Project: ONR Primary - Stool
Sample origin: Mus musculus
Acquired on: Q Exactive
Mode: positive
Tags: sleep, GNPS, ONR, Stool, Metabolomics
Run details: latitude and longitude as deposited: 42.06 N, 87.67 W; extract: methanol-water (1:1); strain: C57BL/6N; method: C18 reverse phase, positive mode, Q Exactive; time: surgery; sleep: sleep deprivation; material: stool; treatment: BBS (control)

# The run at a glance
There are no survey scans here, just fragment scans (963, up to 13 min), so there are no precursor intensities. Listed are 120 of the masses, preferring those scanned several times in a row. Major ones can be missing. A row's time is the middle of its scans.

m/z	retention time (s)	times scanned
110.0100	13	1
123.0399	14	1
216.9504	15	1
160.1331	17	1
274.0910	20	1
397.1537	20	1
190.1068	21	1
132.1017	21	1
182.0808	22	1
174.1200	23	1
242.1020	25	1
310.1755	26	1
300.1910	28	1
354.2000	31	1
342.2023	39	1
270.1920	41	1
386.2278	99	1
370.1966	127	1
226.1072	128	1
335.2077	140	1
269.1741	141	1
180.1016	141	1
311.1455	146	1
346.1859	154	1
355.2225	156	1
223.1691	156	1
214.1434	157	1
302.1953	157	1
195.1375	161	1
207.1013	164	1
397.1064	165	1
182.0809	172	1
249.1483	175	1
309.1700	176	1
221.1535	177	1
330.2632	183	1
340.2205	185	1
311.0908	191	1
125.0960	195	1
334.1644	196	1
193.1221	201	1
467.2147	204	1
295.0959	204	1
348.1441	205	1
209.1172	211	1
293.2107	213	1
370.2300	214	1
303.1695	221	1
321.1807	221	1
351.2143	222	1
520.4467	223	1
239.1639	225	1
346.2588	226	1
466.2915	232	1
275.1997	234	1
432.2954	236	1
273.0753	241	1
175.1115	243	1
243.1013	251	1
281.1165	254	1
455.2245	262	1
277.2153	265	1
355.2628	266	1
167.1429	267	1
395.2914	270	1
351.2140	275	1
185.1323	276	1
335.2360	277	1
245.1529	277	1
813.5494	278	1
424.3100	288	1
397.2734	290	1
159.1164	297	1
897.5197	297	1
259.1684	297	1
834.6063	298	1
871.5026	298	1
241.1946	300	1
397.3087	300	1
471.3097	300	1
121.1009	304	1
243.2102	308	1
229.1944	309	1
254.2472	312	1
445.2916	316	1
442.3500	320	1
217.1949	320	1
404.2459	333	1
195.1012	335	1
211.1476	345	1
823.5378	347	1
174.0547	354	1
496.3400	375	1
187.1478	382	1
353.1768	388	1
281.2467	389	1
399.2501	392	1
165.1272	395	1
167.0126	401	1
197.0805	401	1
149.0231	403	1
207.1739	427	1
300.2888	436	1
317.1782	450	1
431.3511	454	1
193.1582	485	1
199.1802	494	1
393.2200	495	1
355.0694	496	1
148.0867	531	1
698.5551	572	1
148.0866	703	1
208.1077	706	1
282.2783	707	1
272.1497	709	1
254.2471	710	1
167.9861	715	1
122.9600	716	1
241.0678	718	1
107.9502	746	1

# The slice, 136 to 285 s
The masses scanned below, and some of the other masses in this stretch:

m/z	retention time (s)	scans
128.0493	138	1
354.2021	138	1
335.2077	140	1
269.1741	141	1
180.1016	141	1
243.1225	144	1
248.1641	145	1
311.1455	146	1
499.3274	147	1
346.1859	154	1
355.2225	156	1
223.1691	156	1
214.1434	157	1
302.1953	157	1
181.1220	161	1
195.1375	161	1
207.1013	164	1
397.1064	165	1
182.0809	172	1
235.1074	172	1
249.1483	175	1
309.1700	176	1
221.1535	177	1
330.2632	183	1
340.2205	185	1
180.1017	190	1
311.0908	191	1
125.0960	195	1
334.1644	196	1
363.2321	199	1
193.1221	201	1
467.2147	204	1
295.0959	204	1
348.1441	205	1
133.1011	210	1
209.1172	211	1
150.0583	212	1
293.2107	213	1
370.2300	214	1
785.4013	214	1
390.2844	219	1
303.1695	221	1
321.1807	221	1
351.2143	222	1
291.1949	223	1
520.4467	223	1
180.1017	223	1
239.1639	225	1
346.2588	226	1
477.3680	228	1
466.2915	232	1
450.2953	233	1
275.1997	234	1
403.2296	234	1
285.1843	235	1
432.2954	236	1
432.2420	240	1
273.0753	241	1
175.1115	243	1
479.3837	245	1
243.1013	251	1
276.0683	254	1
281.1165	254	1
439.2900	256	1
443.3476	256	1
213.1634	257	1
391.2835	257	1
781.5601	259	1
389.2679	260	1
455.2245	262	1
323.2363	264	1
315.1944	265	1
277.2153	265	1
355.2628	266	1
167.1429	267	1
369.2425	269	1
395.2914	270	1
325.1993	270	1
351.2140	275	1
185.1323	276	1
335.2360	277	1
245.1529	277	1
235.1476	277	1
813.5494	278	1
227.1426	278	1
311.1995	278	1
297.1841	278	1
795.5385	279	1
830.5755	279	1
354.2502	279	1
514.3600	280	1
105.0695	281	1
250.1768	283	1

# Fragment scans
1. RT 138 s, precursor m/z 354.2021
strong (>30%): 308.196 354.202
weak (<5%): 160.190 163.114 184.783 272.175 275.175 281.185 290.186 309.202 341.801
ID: Formula C17H27N3O5 ([M+H]+), rings plus double bonds: 6. No structure assigned.
Peak formulas, by exact mass:
- 354.202: C17H28N3O5+ (precursor)
- 308.196: C16H26N3O3+ (loss of CH2O2)
- 290.186: C16H24N3O2+ (loss of CH2O2 + H2O)
- 281.185: C15H25N2O3+ (loss of C2H3NO2)
- 275.175: C16H23N2O2+ (loss of CH5NO3)
- 272.175: C16H22N3O+

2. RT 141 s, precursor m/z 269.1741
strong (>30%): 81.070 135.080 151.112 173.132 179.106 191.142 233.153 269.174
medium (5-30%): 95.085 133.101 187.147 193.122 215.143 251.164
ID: C15H25O4+; most likely C15H24O4 as [M+H]+. No structure assigned. Estimated probability 0.88.
Peak formulas, by exact mass:
- 269.174: C15H25O4+ (precursor)
- 251.164: C15H23O3+ (loss of H2O)
- 233.153: C15H21O2+ (loss of 2 H2O)
- 215.143: C15H19O+ (loss of 3 H2O)
- 193.122: C12H17O2+ (loss of C3H8O2)
- 191.142: C13H19O+ (loss of C2H6O3)
- 187.147: C14H19+
- 179.106: C11H15O2+ (loss of C4H10O2)
- 173.132: C13H17+
- 151.112: C10H15O+
- 135.080: C9H11O+
- 133.101: C10H13+
- 95.085: C7H11+
- 81.070: C6H9+
Ranked candidates for C15H24O4 [M+H]+:
- 0.08 Deoxydihydro-artemisinin, CC1CCC2C(C)C(O)OC3OC4(C)CCC1C32O4
- 0.03 CC1CCC2C(C)COC3OC4(C)CCC1C32OO4
- 0.89 other

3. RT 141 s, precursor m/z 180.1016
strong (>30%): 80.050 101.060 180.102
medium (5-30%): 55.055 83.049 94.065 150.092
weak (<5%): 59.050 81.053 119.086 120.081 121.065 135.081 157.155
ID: Composition C10H14NO2+; not identified further. Estimated probability 1.00.
Peak formulas, by exact mass:
- 180.102: C10H14NO2+ (precursor)
- 150.092: C9H12NO+ (loss of CH2O)
- 120.081: C8H10N+ (loss of C2H4O2)
- 101.060: C5H9O2+ (loss of C5H5N)
- 94.065: C6H8N+ (loss of C4H6O2)
- 83.049: C5H7O+ (loss of C5H7NO)
- 80.050: C5H6N+
- 55.055: C4H7+
Ranked candidates for C10H14NO2 [M]+:
- 0.29 carboxybutylpyridinium, O=C(O)CCCC[n+]1ccccc1
- 0.71 other

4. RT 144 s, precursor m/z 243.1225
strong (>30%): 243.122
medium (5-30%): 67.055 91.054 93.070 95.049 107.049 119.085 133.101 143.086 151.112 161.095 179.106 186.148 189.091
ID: Formula only (level 4): C12H18O5, [M+H]+.
Peak formulas, by exact mass:
- 243.122: C12H19O5+ (precursor)
- 189.091: C12H13O2+ (loss of 3 H2O)
- 179.106: C11H15O2+ (loss of CH2O2 + H2O)
- 161.095: C11H13O+
- 151.112: C10H15O+ (loss of C2H4O4)
- 143.086: C11H11+
- 133.101: C10H13+
- 119.085: C9H11+
- 107.049: C7H7O+
- 95.049: C6H7O+
- 93.070: C7H9+
- 91.054: C7H7+
- 67.055: C5H7+

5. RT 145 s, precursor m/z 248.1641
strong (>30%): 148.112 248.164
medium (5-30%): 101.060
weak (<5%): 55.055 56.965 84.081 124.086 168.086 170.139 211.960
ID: Composition C15H22NO2+; not identified further. Estimated probability 0.98.
Peak formulas, by exact mass:
- 248.164: C15H22NO2+ (precursor)
- 148.112: C10H14N+
- 101.060: C5H9O2+
- 84.081: C5H10N+
- 55.055: C4H7+

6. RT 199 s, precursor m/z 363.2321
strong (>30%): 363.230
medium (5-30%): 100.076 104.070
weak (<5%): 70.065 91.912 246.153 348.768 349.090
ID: Low-mass fragments fit 104.070 C4H10NO2+, 100.076 C5H10NO+, 70.065 C4H8N+.

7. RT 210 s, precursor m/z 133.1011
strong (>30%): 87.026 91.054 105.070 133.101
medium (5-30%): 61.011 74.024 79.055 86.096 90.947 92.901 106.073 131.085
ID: Composition C10H13+; not identified further. This scan alone may not settle the call. Estimated probability 0.98.
Peak formulas, by exact mass:
- 133.101: C10H13+ (precursor)
- 105.070: C8H9+ (loss of C2H4)
- 91.054: C7H7+ (loss of C3H6)
- 79.055: C6H7+ (loss of C4H6)

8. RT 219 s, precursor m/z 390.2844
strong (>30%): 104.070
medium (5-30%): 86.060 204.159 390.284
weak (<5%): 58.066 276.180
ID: Ion formula probably C20H40NO6+. Another ion of the same compound would help confirm this. Estimated probability 0.65.
Peak formulas, by exact mass:
- 390.284: C20H40NO6+ (precursor)
- 204.159: C10H22NO3+

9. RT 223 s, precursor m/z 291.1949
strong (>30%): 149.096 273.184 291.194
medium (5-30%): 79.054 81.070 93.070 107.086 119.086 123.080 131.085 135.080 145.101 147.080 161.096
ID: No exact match. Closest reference: 8-[3-oxo-2-[(E)-pent-2-enyl]cyclopenten-1-yl]octanoic acid, CCC=CCC1=C(CCCCCCCC(=O)O)CCC1=O ([M+H]+ 293.2111), shifted by -2.0157 (-H2). Likely C18H26O3, observed as [M+H]+. Suggests two fewer hydrogens (one more ring or double bond). The formula is firmer than the structure.
Peak formulas, by exact mass:
- 291.194: C18H27O3+ (precursor)
- 273.184: C18H25O2+ (loss of H2O)
- 161.096: C11H13O+
- 149.096: C10H13O+
- 147.080: C10H11O+
- 145.101: C11H13+
- 135.080: C9H11O+
- 131.085: C10H11+
- 123.080: C8H11O+
- 119.086: C9H11+
- 107.086: C8H11+
- 93.070: C7H9+
- 81.070: C6H9+
- 79.054: C6H7+

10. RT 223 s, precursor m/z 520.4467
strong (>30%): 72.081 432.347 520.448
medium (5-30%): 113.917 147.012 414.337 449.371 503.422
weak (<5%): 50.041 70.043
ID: C31H58N3O3+; most likely C31H57N3O3 as [M+H]+. No structure assigned. Estimated probability 0.98. Likely class: Steroids and steroid derivatives.
Peak formulas, by exact mass:
- 520.448: C31H58N3O3+ (precursor)
- 503.422: C31H55N2O3+ (loss of NH3)
- 432.347: C27H46NO3+ (loss of C4H12N2)
- 72.081: C4H10N+
Ranked candidates for C31H57N3O3 [M+H]+:
- 0.13 CC(CCC(=O)NCCCNCCCCN)C1CCC2C3CC(O)C4CC(O)CCC4(C)C3CCC12C (in silico)
- 0.06 CC(CCC(=O)NCCCCNCCCN)C1CCC2C3CCC4CC(O)CCC4(C)C3CC(O)C12C (in silico)
- 0.03 CC(CCC(=O)NCCCNCCCCN)C1CCC2C3C(O)CC4CC(O)CCC4(C)C3CCC12C (in silico)
- 0.78 other

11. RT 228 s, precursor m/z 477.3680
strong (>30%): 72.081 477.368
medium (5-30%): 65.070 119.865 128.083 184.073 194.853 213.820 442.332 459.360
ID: Ion formula probably C28H49N2O4+. Estimated probability 0.85.
Peak formulas, by exact mass:
- 477.368: C28H49N2O4+ (precursor)
- 442.332: C28H44NO3+ (loss of H2O + NH3)
- 72.081: C4H10N+
Ranked candidates for C28H48N2O4 [M+H]+:
- 0.07 CC(C)C(NC(=O)CCC(C)C1CCC2C3C(O)CC4CNCCC4(C)C3CCC12C)C(=O)O
- 0.07 CC(CCC(=O)NCCCCN)C1CCC2C3C(O)CC4CC(=O)CCC4(C)C3CC(O)C12C (in silico)
- 0.03 CC(CCC(=O)NCCCCN)C1CCC2C3C(=O)CC4CC(O)CCC4(C)C3CC(O)C12C (in silico)
- 0.83 other

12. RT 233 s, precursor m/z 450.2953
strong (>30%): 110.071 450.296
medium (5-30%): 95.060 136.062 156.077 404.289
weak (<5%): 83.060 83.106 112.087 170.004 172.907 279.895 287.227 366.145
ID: C24H40N3O5+; most likely C24H39N3O5 as [M+H]+. No structure assigned. Estimated probability 0.75. Likely class: Carboxylic acids and derivatives.
Peak formulas, by exact mass:
- 450.296: C24H40N3O5+ (precursor)
- 404.289: C23H38N3O3+ (loss of CH2O2)
- 156.077: C6H10N3O2+
- 112.087: C5H10N3+
- 110.071: C5H8N3+
- 95.060: C5H7N2+
- 83.060: C4H7N2+

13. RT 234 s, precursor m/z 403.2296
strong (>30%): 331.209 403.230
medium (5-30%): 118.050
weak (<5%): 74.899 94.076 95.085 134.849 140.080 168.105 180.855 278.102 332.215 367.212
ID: C18H36NaO8+; most likely C18H36O8 as [M+Na]+. No structure assigned. Estimated probability 0.95. Likely class: Carboxylic acids and derivatives.
Peak formulas, by exact mass:
- 403.230: C18H36NaO8+ (precursor)
- 331.209: C15H32NaO6+ (loss of C3H4O2)

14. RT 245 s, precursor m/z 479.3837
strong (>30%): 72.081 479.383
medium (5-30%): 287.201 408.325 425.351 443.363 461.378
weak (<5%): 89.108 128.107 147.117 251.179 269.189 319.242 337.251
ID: Level 3: C28H50N2O4 | [M+H]+ | Putrescine-CA or isomer | CC(CCC(=O)NCCCCN)C1CCC2C3C(O)CC4CC(O)CCC4(C)C3CC(O)C12C.
Peak formulas, by exact mass:
- 479.383: C28H51N2O4+ (precursor)
- 443.363: C28H47N2O2+ (loss of 2 H2O)
- 425.351: C28H45N2O+ (loss of 3 H2O)
- 408.325: C28H42NO+
- 147.117: C11H15+
- 128.107: C7H14NO+
- 89.108: C4H13N2+
- 72.081: C4H10N+

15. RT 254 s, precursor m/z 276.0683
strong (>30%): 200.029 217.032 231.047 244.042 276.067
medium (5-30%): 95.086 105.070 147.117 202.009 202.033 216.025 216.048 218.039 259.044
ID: Composition C14H14NO3S+; not identified further. Estimated probability 0.90.
Peak formulas, by exact mass:
- 276.067: C14H14NO3S+ (precursor)
- 244.042: C13H10NO2S+ (loss of CH4O)
- 231.047: C13H11O2S+ (loss of CH3NO)
- 218.039: C12H10O2S+•
- 217.032: C12H9O2S+ (loss of C2H5NO)
- 216.048: C12H10NOS+ (loss of C2H4O2)
- 202.033: C11H8NOS+ (loss of C3H6O2)
- 200.029: C12H8OS+•
- 105.070: C8H9+

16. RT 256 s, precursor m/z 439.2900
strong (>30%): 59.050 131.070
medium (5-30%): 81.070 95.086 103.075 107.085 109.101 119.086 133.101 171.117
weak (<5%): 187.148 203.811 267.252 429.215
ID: C21H43O9+; most likely C21H42O9 as [M+H]+. No structure assigned. Estimated probability 0.94. Likely class: Organooxygen compounds.
Peak formulas, by exact mass:
- 187.148: C14H19+
- 171.117: C13H15+
- 133.101: C10H13+
- 131.070: C6H11O3+
- 119.086: C9H11+
- 109.101: C8H13+
- 107.085: C8H11+
- 103.075: C5H11O2+
- 95.086: C7H11+
- 81.070: C6H9+
- 59.050: C3H7O+
Ranked candidates for C21H42O9 [M+H]+:
- 0.17 CC(O)COC(C)COC(C)COC(C)COC(C)COC(C)COC(C)C(=O)O (in silico)
- 0.08 CC(O)COC(C)COC(C)COC(C)COC(C)COC(C)COCCC(=O)O
- 0.75 other

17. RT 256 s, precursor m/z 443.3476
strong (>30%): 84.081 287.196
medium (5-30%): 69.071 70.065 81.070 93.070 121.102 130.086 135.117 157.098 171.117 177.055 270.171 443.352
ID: Ion formula probably C24H47N2O5+. Another ion of the same compound would help confirm this. Estimated probability 0.65.
Peak formulas, by exact mass:
- 443.352: C24H47N2O5+ (precursor)
- 287.196: C14H27N2O4+
- 270.171: C14H24NO4+
- 177.055: C10H9O3+
- 171.117: C13H15+
- 135.117: C10H15+
- 130.086: C6H12NO2+
- 121.102: C9H13+
- 93.070: C7H9+
- 84.081: C5H10N+
- 81.070: C6H9+
- 70.065: C4H8N+
- 69.071: C5H9+

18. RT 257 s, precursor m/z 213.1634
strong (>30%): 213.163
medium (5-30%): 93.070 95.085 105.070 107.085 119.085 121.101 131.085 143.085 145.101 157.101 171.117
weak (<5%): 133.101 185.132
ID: Composition C16H21+; not identified further. Estimated probability 1.00.
Peak formulas, by exact mass:
- 213.163: C16H21+ (precursor)
- 185.132: C14H17+ (loss of C2H4)
- 171.117: C13H15+ (loss of C3H6)
- 157.101: C12H13+ (loss of C4H8)
- 145.101: C11H13+ (loss of C5H8)
- 143.085: C11H11+ (loss of C5H10)
- 133.101: C10H13+ (loss of C6H8)
- 131.085: C10H11+ (loss of C6H10)
- 121.101: C9H13+ (loss of C7H8)
- 119.085: C9H11+ (loss of C7H10)
- 107.085: C8H11+
- 105.070: C8H9+
- 95.085: C7H11+
- 93.070: C7H9+

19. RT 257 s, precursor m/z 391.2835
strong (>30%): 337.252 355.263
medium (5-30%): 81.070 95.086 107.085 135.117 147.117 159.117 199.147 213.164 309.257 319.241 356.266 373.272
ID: [M+H]+, C24H38O4, CC(CCC(=O)O)C1CCC2C3CCC4CC(O)CCC4(C)C3CC(=O)C12C, 12-Ketolithocholic acid [level 2]. Belongs to Lipids and lipid-like molecules / Steroids and steroid derivatives.
Peak formulas, by exact mass:
- 373.272: C24H37O3+ (loss of H2O)
- 355.263: C24H35O2+ (loss of 2 H2O)
- 337.252: C24H33O+ (loss of 3 H2O)
- 319.241: C24H31+
- 309.257: C23H33+
- 213.164: C16H21+
- 199.147: C15H19+
- 159.117: C12H15+
- 147.117: C11H15+
- 135.117: C10H15+
- 107.085: C8H11+
- 95.086: C7H11+
- 81.070: C6H9+

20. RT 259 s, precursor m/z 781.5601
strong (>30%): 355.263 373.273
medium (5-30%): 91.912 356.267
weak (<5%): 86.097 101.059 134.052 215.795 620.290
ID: Comes out with scan 19, and the two masses fit one molecule, C24H38O4, as [M+H]+ there and [2M+H]+ here. That would make the ion C48H77O8+.
Peak formulas, by exact mass:
- 373.273: C24H37O3+
- 355.263: C24H35O2+

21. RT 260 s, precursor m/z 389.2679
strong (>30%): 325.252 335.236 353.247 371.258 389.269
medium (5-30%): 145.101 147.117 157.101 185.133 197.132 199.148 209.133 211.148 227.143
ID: Neutral formula C24H40O6 ([M+H-2H2O]+); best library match 3alpha,6beta,7beta,12alpha-Tetrahydroxy-5beta-cholan-24-oic Acid, SMILES CC(CCC(=O)O)C1CCC2C3C(O)C(O)C4CC(O)CCC4(C)C3CC(O)C12C. Compound class: Steroids and steroid derivatives.
Peak formulas, by exact mass:
- 389.269: C24H37O4+ (precursor)
- 371.258: C24H35O3+ (loss of H2O)
- 353.247: C24H33O2+ (loss of 2 H2O)
- 335.236: C24H31O+ (loss of 3 H2O)
- 325.252: C23H33O+ (loss of CH2O2 + H2O)
- 227.143: C16H19O+
- 211.148: C16H19+
- 209.133: C16H17+
- 199.148: C15H19+
- 197.132: C15H17+
- 185.133: C14H17+
- 157.101: C12H13+
- 147.117: C11H15+
- 145.101: C11H13+

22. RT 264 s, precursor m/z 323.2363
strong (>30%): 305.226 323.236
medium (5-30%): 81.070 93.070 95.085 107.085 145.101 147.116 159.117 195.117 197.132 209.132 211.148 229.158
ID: Composition C23H31O+; not identified further. Estimated probability 0.98.
Peak formulas, by exact mass:
- 323.236: C23H31O+ (precursor)
- 305.226: C23H29+ (loss of H2O)
- 229.158: C16H21O+ (loss of C7H10)
- 211.148: C16H19+
- 209.132: C16H17+
- 197.132: C15H17+
- 195.117: C15H15+
- 159.117: C12H15+
- 147.116: C11H15+
- 145.101: C11H13+
- 107.085: C8H11+
- 95.085: C7H11+
- 93.070: C7H9+
- 81.070: C6H9+

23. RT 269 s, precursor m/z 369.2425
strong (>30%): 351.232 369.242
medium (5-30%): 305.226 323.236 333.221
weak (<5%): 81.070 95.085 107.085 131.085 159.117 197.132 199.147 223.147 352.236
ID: C24H33O3+; most likely C24H36O5 as [M+H-2H2O]+. No structure assigned. Estimated probability 0.79. Likely class: Steroids and steroid derivatives.
Peak formulas, by exact mass:
- 369.242: C24H33O3+ (precursor)
- 351.232: C24H31O2+ (loss of H2O)
- 333.221: C24H29O+ (loss of 2 H2O)
- 323.236: C23H31O+ (loss of CH2O2)
- 305.226: C23H29+ (loss of CH2O2 + H2O)
- 223.147: C17H19+
- 199.147: C15H19+
- 197.132: C15H17+
- 159.117: C12H15+
- 131.085: C10H11+
- 107.085: C8H11+
- 95.085: C7H11+
- 81.070: C6H9+

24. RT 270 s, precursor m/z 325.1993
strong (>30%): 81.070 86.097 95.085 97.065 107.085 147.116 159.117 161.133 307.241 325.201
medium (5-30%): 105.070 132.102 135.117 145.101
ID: Low-mass fragments fit 161.133 C12H17+, 159.117 C12H15+, 147.116 C11H15+, 145.101 C11H13+, 135.117 C10H15+, 132.102 C6H14NO2+, 107.085 C8H11+, 105.070 C8H9+, 97.065 C6H9O+, 95.085 C7H11+, 86.097 C5H12N+, 81.070 C6H9+. Possible markers: 86.097 (leucine or isoleucine immonium).

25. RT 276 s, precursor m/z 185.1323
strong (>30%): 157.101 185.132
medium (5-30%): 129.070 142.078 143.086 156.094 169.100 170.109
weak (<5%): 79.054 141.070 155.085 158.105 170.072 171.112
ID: Composition C14H17+; not identified further. Estimated probability 1.00.
Peak formulas, by exact mass:
- 185.132: C14H17+ (precursor)
- 170.109: C13H14+•
- 169.100: C13H13+ (loss of CH4)
- 157.101: C12H13+ (loss of C2H4)
- 156.094: C12H12+•
- 155.085: C12H11+ (loss of C2H6)
- 143.086: C11H11+ (loss of C3H6)
- 142.078: C11H10+•
- 129.070: C10H9+ (loss of C4H8)

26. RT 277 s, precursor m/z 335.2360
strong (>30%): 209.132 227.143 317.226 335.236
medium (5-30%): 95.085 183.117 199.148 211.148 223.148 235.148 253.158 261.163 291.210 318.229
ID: Ion formula probably C24H31O+. Estimated probability 0.85.
Peak formulas, by exact mass:
- 335.236: C24H31O+ (precursor)
- 317.226: C24H29+ (loss of H2O)
- 291.210: C22H27+ (loss of C2H4O)
- 261.163: C20H21+ (loss of C4H10O)
- 253.158: C18H21O+ (loss of C6H10)
- 235.148: C18H19+
- 227.143: C16H19O+
- 223.148: C17H19+
- 211.148: C16H19+
- 209.132: C16H17+
- 199.148: C15H19+
- 183.117: C14H15+
- 95.085: C7H11+

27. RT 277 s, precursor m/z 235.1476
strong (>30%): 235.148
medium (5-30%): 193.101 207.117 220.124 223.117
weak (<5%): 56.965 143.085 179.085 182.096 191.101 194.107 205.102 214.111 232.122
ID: Composition C18H19+; not identified further. Another ion of the same compound would help confirm this. Estimated probability 0.97.
Peak formulas, by exact mass:
- 235.148: C18H19+ (precursor)
- 220.124: C17H16+•
- 207.117: C16H15+ (loss of C2H4)
- 205.102: C16H13+ (loss of C2H6)
- 193.101: C15H13+ (loss of C3H6)
- 179.085: C14H11+ (loss of C4H8)
- 143.085: C11H11+ (loss of C7H8)

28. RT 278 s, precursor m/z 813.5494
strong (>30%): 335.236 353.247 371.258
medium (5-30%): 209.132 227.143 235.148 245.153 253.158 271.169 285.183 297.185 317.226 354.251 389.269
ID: Composition C48H77O10+; not identified further. Estimated probability 1.00. Likely class: Steroids and steroid derivatives.
Peak formulas, by exact mass:
- 389.269: C24H37O4+
- 371.258: C24H35O3+
- 353.247: C24H33O2+
- 335.236: C24H31O+
- 317.226: C24H29+
- 297.185: C20H25O2+
- 271.169: C18H23O2+
- 253.158: C18H21O+
- 245.153: C16H21O2+
- 235.148: C18H19+
- 227.143: C16H19O+
- 209.132: C16H17+

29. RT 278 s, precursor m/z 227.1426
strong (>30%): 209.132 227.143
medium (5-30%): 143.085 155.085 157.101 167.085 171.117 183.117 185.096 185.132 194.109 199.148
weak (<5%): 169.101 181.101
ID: Level 3: related to the [M+H-H2O]+ ion of Dehydrocostus lactone, C=C1C(=O)OC2C1CCC(=C)C1CCC(=C)C12, with +CH2 (+14.0157 Da). Ion formula C16H19O+. Most simply one more CH2 (methylated form or homolog), position undetermined. The scaffold is a hypothesis.
Peak formulas, by exact mass:
- 227.143: C16H19O+ (precursor)
- 209.132: C16H17+ (loss of H2O)
- 199.148: C15H19+ (loss of CO)
- 194.109: C15H14+•
- 185.132: C14H17+ (loss of C2H2O)
- 185.096: C13H13O+ (loss of C3H6)
- 183.117: C14H15+ (loss of C2H4O)
- 181.101: C14H13+ (loss of C2H6O)
- 171.117: C13H15+ (loss of C3H4O)
- 169.101: C13H13+ (loss of C3H6O)
- 167.085: C13H11+ (loss of C3H8O)
- 157.101: C12H13+ (loss of C4H6O)
- 155.085: C12H11+ (loss of C4H8O)
- 143.085: C11H11+ (loss of C5H8O)

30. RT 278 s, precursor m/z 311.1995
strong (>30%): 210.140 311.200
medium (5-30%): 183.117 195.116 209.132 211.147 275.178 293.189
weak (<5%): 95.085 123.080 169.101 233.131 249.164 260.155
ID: Ion formula probably C21H27O2+. Estimated probability 0.77.
Peak formulas, by exact mass:
- 311.200: C21H27O2+ (precursor)
- 293.189: C21H25O+ (loss of H2O)
- 275.178: C21H23+ (loss of 2 H2O)
- 210.140: C16H18+•
- 209.132: C16H17+
- 195.116: C15H15+
- 183.117: C14H15+
- 169.101: C13H13+
- 95.085: C7H11+

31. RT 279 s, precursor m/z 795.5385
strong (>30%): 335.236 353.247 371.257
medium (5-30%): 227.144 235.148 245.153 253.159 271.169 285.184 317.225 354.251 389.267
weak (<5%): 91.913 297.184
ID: Composition C48H75O9+; not identified further. Another ion of the same compound would help confirm this. Estimated probability 0.92.
Peak formulas, by exact mass:
- 389.267: C24H37O4+
- 371.257: C24H35O3+
- 353.247: C24H33O2+
- 335.236: C24H31O+
- 317.225: C24H29+
- 285.184: C19H25O2+
- 271.169: C18H23O2+
- 253.159: C18H21O+
- 245.153: C16H21O2+
- 235.148: C18H19+

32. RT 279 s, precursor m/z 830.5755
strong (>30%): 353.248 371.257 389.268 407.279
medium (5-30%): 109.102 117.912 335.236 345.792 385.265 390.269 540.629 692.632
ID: C48H80NO10+; most likely C24H38O5 as [2M+NH4]+. No structure assigned. Estimated probability 0.84. Likely class: Steroids and steroid derivatives. Another ion of the same compound would help confirm this.
Peak formulas, by exact mass:
- 407.279: C24H39O5+
- 389.268: C24H37O4+
- 371.257: C24H35O3+
- 353.248: C24H33O2+
- 335.236: C24H31O+

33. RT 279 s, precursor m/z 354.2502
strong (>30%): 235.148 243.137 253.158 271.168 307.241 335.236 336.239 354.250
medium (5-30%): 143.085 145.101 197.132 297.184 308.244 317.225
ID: Composition C24H33O2+; not identified further. What was isolated is the M+1 isotope of that ion. Estimated probability 0.98.

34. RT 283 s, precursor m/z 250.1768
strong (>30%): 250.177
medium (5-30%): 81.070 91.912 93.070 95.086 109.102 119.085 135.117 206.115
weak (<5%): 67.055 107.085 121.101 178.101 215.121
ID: C13H25NNaO2+; most likely C13H25NO2 as [M+Na]+. No structure assigned. Another ion of the same compound would help confirm this. Estimated probability 0.78.
Peak formulas, by exact mass:
- 250.177: C13H25NNaO2+ (precursor)
- 206.115: C10H17NNaO2+ (loss of C3H8)
- 135.117: C10H15+
- 121.101: C9H13+
- 119.085: C9H11+
- 109.102: C8H13+
- 107.085: C8H11+
- 95.086: C7H11+
- 93.070: C7H9+
- 81.070: C6H9+
- 67.055: C5H7+

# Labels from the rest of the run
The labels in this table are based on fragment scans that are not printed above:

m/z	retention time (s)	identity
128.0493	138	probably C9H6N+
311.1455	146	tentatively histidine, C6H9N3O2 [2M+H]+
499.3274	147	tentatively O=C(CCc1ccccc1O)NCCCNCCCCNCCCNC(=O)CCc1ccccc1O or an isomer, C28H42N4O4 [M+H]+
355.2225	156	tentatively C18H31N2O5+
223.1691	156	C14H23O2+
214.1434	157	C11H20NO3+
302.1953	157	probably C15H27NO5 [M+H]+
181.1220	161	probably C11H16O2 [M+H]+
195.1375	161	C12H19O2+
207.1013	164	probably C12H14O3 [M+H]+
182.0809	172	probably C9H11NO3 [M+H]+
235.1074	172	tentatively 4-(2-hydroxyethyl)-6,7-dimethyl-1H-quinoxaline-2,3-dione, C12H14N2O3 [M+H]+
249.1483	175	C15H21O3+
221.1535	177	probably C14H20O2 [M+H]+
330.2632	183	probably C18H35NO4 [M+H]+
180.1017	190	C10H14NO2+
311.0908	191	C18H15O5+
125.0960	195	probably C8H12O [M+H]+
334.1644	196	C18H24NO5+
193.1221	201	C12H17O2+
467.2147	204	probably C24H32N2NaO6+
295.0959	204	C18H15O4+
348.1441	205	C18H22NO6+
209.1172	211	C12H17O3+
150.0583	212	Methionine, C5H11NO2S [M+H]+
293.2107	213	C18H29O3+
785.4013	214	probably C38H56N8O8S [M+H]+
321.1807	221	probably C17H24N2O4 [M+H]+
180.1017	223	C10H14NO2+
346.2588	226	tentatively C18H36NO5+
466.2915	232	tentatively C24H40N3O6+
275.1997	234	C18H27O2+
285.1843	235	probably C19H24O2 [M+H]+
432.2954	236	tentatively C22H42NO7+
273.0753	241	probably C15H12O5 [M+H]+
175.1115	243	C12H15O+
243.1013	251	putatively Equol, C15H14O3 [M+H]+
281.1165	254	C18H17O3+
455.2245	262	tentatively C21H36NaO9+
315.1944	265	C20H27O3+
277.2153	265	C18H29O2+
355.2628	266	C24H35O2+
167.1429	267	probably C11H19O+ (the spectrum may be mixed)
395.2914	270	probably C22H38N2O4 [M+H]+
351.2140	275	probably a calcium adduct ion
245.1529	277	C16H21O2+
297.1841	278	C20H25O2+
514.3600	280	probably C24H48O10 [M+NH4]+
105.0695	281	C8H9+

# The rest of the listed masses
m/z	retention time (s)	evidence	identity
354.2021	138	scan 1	probably C17H27N3O5 [M+H]+
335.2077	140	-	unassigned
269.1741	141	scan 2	probably C15H24O4 [M+H]+
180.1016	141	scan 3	C10H14NO2+
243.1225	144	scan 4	probably C12H18O5 [M+H]+
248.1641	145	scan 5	C15H22NO2+
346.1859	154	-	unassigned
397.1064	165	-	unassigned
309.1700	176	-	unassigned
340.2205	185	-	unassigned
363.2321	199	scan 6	unassigned
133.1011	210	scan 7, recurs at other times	probably C10H13+ (perhaps background, or a peak's tail)
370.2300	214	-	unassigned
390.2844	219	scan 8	tentatively C20H40NO6+
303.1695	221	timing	probably [M+H-H2O]+ of the molecule that gives 321.1807 (C17H24N2O4)
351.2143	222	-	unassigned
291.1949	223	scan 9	probably C18H26O3 [M+H]+
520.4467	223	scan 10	probably C31H57N3O3 [M+H]+
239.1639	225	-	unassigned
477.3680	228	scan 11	tentatively C28H49N2O4+
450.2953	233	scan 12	probably C24H39N3O5 [M+H]+
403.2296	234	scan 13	probably C18H36O8 [M+Na]+
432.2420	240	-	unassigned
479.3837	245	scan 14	tentatively Putrescine-CA or an isomer, C28H50N2O4 [M+H]+
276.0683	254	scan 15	C14H14NO3S+
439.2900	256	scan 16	probably C21H42O9 [M+H]+
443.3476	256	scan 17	tentatively C24H47N2O5+
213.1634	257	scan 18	C16H21+
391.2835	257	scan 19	putatively 12-Ketolithocholic acid, C24H38O4 [M+H]+
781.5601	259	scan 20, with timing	probably [2M+H]+ of the molecule that gives 391.2835 (putatively 12-Ketolithocholic acid)
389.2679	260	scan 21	putatively 3alpha,6beta,7beta,12alpha-Tetrahydroxy-5beta-cholan-24-oic Acid, C24H40O6 [M+H-2H2O]+
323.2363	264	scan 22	C23H31O+
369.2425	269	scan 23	probably C24H36O5 [M+H-2H2O]+
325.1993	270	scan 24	unassigned
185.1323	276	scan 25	C14H17+
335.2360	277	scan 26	tentatively C24H31O+
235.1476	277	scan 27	probably C18H19+
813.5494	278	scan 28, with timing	probably [2M+H]+ of the molecule that gives 830.5755 (C24H38O5)
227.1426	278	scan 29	C16H19O+
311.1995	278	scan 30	tentatively C21H27O2+
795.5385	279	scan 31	probably C48H75O9+
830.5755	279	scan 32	probably C24H38O5 [2M+NH4]+
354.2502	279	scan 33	perhaps an isotope peak of C24H33O2+
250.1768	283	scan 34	probably C13H25NO2 [M+Na]+

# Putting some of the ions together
- At 221 s, 2 masses probably come from one molecule, C17H24N2O4: 321.1807 [M+H]+ and 303.1695 [M+H-H2O]+.
- At 257 s, 2 masses probably come from one molecule, putatively 12-Ketolithocholic acid (C24H38O4): 391.2835 [M+H]+ and 781.5601 [2M+H]+.
- At 279 s, 2 masses probably come from one molecule, C24H38O5: 830.5755 [2M+NH4]+ and 813.5494 [2M+H]+.